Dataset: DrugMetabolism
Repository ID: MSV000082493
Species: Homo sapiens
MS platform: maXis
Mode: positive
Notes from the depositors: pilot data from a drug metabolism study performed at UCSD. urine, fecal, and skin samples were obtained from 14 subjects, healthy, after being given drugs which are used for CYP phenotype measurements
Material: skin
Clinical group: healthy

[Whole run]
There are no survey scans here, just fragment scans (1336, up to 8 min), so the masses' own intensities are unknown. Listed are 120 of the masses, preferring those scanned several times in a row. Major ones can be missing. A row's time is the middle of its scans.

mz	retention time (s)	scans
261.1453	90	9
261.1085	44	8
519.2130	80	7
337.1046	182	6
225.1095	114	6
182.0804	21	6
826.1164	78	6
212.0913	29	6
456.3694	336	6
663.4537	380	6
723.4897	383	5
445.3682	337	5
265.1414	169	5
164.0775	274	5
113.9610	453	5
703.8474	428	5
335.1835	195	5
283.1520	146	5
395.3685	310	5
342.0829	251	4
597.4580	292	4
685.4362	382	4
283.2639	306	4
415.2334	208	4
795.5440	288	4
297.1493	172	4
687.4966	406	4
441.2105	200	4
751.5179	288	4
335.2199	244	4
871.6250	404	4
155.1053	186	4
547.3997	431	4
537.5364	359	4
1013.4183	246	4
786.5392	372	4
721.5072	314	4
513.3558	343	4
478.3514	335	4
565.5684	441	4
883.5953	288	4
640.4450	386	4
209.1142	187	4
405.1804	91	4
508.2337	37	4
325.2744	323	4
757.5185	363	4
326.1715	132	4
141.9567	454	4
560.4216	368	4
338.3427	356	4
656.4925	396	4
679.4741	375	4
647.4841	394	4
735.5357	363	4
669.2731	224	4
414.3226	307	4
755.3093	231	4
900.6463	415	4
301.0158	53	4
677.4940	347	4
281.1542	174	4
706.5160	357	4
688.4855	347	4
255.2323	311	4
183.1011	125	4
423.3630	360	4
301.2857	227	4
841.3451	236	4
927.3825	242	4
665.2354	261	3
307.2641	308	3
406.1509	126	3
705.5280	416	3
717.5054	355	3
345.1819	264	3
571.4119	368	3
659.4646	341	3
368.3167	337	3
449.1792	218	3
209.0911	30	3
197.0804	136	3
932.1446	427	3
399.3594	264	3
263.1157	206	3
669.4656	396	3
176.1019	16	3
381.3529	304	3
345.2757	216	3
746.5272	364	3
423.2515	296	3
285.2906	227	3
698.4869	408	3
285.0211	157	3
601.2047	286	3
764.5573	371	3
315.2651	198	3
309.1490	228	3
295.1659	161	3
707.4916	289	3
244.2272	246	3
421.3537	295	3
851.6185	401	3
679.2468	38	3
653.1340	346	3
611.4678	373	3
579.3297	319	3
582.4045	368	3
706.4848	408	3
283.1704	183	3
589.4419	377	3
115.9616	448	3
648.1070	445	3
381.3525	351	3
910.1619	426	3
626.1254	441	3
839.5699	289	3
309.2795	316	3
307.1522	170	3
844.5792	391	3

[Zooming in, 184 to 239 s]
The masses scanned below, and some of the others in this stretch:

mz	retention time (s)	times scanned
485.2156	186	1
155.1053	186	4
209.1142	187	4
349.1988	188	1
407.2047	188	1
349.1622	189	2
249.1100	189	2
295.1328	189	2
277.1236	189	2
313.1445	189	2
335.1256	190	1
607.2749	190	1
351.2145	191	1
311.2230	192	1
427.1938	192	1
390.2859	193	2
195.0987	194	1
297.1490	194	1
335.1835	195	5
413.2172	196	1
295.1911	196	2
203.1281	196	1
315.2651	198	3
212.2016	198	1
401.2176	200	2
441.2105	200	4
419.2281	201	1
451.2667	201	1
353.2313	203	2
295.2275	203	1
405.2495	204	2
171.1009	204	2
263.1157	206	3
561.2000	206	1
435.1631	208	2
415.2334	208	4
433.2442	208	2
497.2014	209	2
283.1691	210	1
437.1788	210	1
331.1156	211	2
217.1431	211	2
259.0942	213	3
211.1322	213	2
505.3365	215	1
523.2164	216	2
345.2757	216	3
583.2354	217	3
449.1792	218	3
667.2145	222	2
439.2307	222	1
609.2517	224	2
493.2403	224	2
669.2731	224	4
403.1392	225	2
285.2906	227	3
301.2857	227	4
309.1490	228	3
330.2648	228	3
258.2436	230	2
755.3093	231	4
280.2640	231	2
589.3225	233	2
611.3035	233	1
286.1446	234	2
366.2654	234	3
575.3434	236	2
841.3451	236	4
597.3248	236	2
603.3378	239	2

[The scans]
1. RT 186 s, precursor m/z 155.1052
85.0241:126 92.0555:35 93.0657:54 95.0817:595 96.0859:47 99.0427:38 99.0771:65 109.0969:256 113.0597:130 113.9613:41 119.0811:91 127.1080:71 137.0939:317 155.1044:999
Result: Ion formula C9H15O2+; adduct and structure open. A better scan would help confirm this.

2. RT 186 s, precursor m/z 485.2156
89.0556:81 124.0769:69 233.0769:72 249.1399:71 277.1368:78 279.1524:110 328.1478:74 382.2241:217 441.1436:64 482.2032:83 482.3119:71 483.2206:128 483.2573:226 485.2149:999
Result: Ion formula C25H34NaO8+; adduct and structure open. Another ion of the same compound would help confirm this.

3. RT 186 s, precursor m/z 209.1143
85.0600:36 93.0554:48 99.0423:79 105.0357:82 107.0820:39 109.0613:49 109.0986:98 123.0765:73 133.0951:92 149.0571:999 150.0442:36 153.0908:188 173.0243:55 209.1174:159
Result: Best ion formula, uncertain: C10H18NaO3+. Confidence 0.76.
Fragment ions:
  93.0554 C3H9O3+
  109.0613 C5H10NaO+
  123.0765 C6H12NaO+
  149.0571 C7H10NaO2+
  153.0908 C9H13O2+
Possible structures for C10H18O3 [M+Na]+ (probability):
  Cyclobutyrol, CCC(C(=O)O)C1(O)CCCCC1, p=0.11
  not listed, p=0.89

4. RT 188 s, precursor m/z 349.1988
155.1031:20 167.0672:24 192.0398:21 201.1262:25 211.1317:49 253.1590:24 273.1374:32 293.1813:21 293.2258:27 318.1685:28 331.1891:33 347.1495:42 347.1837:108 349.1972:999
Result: Best ion formula, uncertain: C20H29O5+. A better scan would help confirm this.

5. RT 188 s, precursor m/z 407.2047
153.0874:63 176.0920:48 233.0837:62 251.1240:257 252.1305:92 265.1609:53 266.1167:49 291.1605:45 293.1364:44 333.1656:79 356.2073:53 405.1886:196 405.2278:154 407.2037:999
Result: Best ion formula, uncertain: C22H31O7+. A better scan would help confirm this.

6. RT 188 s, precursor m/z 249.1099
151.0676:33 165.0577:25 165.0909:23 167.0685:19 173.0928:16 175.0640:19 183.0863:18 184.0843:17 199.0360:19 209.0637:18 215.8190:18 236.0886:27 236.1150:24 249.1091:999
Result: Ion formula C12H18NaO4+; adduct and structure open. Another ion of the same compound would help confirm this.

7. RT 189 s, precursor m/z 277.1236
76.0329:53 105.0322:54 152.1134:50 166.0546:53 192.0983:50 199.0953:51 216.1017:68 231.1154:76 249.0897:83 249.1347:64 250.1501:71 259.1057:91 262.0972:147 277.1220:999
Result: Best ion formula, uncertain: C19H17O2+. A better scan would help confirm this.

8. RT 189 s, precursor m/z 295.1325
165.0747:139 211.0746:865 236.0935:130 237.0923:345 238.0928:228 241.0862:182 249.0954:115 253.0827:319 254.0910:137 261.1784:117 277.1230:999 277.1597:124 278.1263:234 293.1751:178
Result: Best ion formula, uncertain: C19H19O3+. Confidence 0.84.
Fragment ions:
  211.0746 C14H11O2+
  237.0923 C16H13O2+
  241.0862 C15H13O3+
  253.0827 C16H13O3+
  277.1230 C19H17O2+

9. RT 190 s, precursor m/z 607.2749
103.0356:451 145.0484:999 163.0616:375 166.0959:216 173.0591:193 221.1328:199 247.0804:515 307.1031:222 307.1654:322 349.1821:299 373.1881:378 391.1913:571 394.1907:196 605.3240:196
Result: C31H43O12+; most likely C31H42O12 as [M+H]+. No structure assigned. A better scan would help confirm this. Confidence 0.89.
Fragment ions:
  145.0484 C6H9O4+
  173.0591 C11H9O2+
  221.1328 C17H17+
  247.0804 C10H15O7+
  307.1031 C12H19O9+
  307.1654 C21H23O2+
  349.1821 C16H29O8+
  391.1913 C18H31O9+

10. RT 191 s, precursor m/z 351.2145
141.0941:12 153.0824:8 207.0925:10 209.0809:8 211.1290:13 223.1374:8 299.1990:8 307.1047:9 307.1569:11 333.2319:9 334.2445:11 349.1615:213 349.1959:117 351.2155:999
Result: Best ion formula, uncertain: C18H32NaO5+. A better scan would help confirm this.

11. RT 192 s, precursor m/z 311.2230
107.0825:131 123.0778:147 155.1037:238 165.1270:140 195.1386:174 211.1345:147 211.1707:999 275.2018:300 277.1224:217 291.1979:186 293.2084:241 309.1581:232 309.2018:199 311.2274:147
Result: Ion formula C18H31O4+; adduct and structure open. A better scan would help confirm this.

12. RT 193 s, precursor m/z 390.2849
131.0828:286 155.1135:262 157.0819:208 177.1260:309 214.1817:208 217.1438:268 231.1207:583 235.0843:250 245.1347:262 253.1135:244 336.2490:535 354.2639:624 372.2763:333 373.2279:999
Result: Neutral losses: 2 H2O to 354.2639.

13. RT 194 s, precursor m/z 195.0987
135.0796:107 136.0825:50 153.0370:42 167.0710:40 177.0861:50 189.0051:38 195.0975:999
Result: Best ion formula, uncertain: C9H16NaO3+.

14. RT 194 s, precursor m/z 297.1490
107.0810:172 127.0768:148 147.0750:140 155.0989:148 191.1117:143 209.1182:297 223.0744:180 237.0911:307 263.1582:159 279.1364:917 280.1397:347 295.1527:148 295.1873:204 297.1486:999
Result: Best ion formula, uncertain: C19H21O3+.

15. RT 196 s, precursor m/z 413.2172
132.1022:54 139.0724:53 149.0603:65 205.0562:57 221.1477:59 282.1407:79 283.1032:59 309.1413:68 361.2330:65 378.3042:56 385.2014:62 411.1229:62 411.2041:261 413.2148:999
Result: Best ion formula, uncertain: C19H34NaO8+. Another ion of the same compound would help confirm this.

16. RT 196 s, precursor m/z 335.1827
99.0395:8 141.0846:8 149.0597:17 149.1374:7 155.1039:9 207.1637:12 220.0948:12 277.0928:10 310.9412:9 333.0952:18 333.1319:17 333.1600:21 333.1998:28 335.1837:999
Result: Best ion formula, uncertain: C17H28NaO5+. Another ion of the same compound would help confirm this.

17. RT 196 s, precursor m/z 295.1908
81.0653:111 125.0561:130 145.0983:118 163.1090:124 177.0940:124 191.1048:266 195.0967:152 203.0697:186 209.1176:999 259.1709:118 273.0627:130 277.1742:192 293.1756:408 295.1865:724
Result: Best ion formula, uncertain: C17H27O4+.

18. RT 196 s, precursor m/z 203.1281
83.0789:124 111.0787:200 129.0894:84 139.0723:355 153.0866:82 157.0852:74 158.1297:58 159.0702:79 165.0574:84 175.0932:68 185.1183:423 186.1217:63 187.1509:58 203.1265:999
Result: Best ion formula, uncertain: C10H19O4+.

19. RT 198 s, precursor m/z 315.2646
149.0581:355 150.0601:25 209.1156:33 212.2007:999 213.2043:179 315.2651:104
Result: Tentatively 2-[3-(decanoylamino)propyl-dimethylazaniumyl]acetate, CCCCCCCCCC(=O)NCCC[N+](C)(C)CC(=O)[O-] (C17H34N2O3, [M+H]+). Confidence 0.52.
Fragment ions:
  149.0581 C9H9O2+
  212.2007 C13H26NO+
  315.2651 C17H35N2O3+ (precursor)
Possible structures for C17H34N2O3 [M+H]+ (probability):
  2-[3-(decanoylamino)propyl-dimethylazaniumyl]acetate, CCCCCCCCCC(=O)NCCC[N+](C)(C)CC(=O)[O-], p=0.52
  not listed, p=0.48

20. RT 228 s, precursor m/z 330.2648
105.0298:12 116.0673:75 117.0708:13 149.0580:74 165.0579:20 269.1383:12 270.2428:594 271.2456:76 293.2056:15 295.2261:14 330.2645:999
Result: Ion formula C18H36NO4+; adduct and structure open. Confidence 1.00.
Fragment ions:
  149.0580 C9H9O2+
  270.2428 C16H32NO2+
  330.2645 C18H36NO4+ (precursor)
Possible structures for C18H35NO4 [M+H]+ (probability):
  3-[2-carboxyethyl(dodecyl)amino]propanoic acid, CCCCCCCCCCCCN(CCC(=O)O)CCC(=O)O, p=0.18
  not listed, p=0.82

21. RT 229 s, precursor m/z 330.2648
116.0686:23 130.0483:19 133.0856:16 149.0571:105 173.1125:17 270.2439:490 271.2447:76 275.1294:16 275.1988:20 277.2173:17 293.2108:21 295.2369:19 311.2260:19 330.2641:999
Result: Best ion formula, uncertain: C18H36NO4+. Confidence 0.59.
Fragment ions:
  116.0686 C5H10NO2+
  270.2439 C16H32NO2+
  330.2641 C18H36NO4+ (precursor)
Possible structures for C18H35NO4 [M+H]+ (probability):
  3-[2-carboxyethyl(dodecyl)amino]propanoic acid, CCCCCCCCCCCCN(CCC(=O)O)CCC(=O)O, p=0.38
  not listed, p=0.62

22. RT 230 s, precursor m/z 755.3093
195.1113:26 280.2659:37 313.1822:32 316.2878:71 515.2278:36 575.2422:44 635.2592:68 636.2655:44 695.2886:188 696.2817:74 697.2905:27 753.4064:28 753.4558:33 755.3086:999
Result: Best ion formula, uncertain: C34H52NaO17+. Confidence 0.57.
Fragment ions:
  313.1822 C13H29O8+
  575.2422 C28H40NaO11+
  635.2592 C30H44NaO13+
  755.3086 C34H52NaO17+ (precursor)

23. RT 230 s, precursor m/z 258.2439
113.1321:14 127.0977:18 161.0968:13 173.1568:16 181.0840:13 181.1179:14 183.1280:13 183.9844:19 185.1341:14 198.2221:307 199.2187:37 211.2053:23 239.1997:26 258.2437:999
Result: Best ion formula, uncertain: C15H32NO2+. Confidence 0.61.
Fragment ions:
  113.1321 C8H17+
  198.2221 C13H28N+
  211.2053 C14H27O+
  258.2437 C15H32NO2+ (precursor)

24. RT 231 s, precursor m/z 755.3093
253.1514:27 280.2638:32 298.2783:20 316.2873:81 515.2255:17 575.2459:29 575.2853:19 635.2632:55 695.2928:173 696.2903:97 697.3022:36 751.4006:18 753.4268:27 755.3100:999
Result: Best ion formula, uncertain: C34H52NaO17+. Confidence 0.57.
Fragment ions:
  575.2459 C28H40NaO11+
  755.3100 C34H52NaO17+ (precursor)

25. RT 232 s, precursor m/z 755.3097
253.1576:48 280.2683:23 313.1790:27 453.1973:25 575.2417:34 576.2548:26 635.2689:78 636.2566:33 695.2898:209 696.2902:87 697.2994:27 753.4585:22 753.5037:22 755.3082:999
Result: Best ion formula, uncertain: C34H52NaO17+. Confidence 0.51.
Fragment ions:
  453.1973 C19H33O12+
  575.2417 C28H40NaO11+
  755.3082 C34H52NaO17+ (precursor)

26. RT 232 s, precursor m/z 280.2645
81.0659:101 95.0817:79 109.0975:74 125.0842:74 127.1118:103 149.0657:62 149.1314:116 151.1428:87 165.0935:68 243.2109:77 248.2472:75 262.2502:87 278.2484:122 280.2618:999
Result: Best ion formula, uncertain: C18H34NO+.

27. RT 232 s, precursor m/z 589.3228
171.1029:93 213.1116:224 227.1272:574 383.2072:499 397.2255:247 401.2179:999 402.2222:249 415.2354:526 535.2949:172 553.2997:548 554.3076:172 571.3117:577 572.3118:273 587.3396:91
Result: Best ion formula, uncertain: C29H49O12+.
Fragment ions:
  213.1116 C11H17O4+
  227.1272 C12H19O4+
  383.2072 C20H31O7+
  401.2179 C20H33O8+
  553.2997 C29H45O10+
  571.3117 C29H47O11+

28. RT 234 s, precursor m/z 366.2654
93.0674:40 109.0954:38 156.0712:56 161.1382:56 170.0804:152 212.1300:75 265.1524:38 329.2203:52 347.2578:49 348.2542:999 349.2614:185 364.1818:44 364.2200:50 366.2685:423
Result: Neutral losses: H2O to 348.2542. By mass alone: 161.1382 C6H17N4O+.

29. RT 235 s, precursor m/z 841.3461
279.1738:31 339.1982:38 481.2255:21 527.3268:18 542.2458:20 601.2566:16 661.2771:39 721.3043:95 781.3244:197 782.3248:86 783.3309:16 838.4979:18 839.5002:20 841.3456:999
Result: Neutral losses: C2H4O2 to 781.3244, C6H12O6 to 661.2771.

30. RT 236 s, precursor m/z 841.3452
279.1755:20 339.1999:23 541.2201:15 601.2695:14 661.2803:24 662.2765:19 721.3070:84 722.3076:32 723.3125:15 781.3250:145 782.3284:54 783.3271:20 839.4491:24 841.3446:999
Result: Neutral losses: C2H4O2 to 781.3250, C6H12O6 to 661.2803.

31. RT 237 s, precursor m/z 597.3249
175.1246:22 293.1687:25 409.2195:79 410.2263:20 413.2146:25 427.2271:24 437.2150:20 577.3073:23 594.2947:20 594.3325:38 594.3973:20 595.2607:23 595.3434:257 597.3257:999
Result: Ion formula C29H50NaO11+; adduct and structure open. A better scan would help confirm this.

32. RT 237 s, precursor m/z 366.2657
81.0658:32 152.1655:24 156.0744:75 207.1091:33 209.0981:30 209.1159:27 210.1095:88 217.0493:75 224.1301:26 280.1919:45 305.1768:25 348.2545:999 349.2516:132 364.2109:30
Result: Neutral losses: H2O to 348.2545. Candidate ion formulas, none certain: C21H36NO4+, score 0.83. Top candidate: [M+H]+ of C21H35NO4. Under C21H36NO4+: peaks explained: 348.2545 C21H34NO3+, 280.1919 C16H26NO3+, 210.1095 C11H16NO3+.

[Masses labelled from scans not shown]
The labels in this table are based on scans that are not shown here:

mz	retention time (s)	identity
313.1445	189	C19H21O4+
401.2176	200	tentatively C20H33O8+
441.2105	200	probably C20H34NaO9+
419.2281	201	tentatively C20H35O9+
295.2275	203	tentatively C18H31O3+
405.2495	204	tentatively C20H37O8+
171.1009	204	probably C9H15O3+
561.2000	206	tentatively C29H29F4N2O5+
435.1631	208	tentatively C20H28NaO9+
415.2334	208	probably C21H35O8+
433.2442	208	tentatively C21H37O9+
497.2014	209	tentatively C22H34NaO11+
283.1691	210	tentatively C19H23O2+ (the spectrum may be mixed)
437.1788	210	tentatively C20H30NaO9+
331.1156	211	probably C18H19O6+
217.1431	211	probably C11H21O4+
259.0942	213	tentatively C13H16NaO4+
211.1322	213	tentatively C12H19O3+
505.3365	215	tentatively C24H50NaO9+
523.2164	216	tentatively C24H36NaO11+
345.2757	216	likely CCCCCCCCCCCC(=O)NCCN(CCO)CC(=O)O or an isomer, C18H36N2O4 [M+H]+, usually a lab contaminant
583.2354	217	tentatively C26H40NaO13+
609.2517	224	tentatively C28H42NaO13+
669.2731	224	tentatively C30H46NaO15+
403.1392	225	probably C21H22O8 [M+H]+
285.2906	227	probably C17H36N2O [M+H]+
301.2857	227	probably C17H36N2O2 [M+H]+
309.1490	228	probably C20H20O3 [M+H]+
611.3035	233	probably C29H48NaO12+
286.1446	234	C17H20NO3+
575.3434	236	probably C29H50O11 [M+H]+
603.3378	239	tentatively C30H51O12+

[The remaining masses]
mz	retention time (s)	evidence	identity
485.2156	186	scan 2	probably C25H34NaO8+
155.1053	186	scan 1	probably C9H15O2+
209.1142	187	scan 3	tentatively C10H18NaO3+
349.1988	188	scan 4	tentatively C20H29O5+
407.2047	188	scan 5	tentatively C22H31O7+
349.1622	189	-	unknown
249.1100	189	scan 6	probably C12H18NaO4+
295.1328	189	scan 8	tentatively C19H19O3+
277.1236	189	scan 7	tentatively C19H17O2+
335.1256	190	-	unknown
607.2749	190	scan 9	probably C31H42O12 [M+H]+
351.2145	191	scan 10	tentatively C18H32NaO5+
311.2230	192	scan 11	probably C18H31O4+
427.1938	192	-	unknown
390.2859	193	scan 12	unknown
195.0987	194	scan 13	tentatively C9H16NaO3+
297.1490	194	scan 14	tentatively C19H21O3+
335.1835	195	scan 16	tentatively C17H28NaO5+
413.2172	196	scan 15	tentatively C19H34NaO8+
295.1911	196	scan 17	tentatively C17H27O4+
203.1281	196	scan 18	tentatively C10H19O4+
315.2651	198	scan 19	tentatively 2-[3-(decanoylamino)propyl-dimethylazaniumyl]acetate, C17H34N2O3 [M+H]+, usually a lab contaminant
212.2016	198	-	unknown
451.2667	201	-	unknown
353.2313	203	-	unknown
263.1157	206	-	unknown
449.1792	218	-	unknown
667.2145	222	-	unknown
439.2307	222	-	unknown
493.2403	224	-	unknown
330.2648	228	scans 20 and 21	C18H36NO4+
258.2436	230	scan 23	tentatively C15H32NO2+
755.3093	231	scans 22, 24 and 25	tentatively C34H52NaO17+
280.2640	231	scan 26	tentatively C18H34NO+
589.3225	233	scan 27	tentatively C29H49O12+
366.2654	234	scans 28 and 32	unknown
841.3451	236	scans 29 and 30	unknown
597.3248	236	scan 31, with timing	probably [M+Na]+ of the molecule that gives 575.3434 (C29H50O11)

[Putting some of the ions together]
- At 236 s, 2 masses probably come from one molecule, C29H50O11: 575.3434 [M+H]+ and 597.3248 [M+Na]+.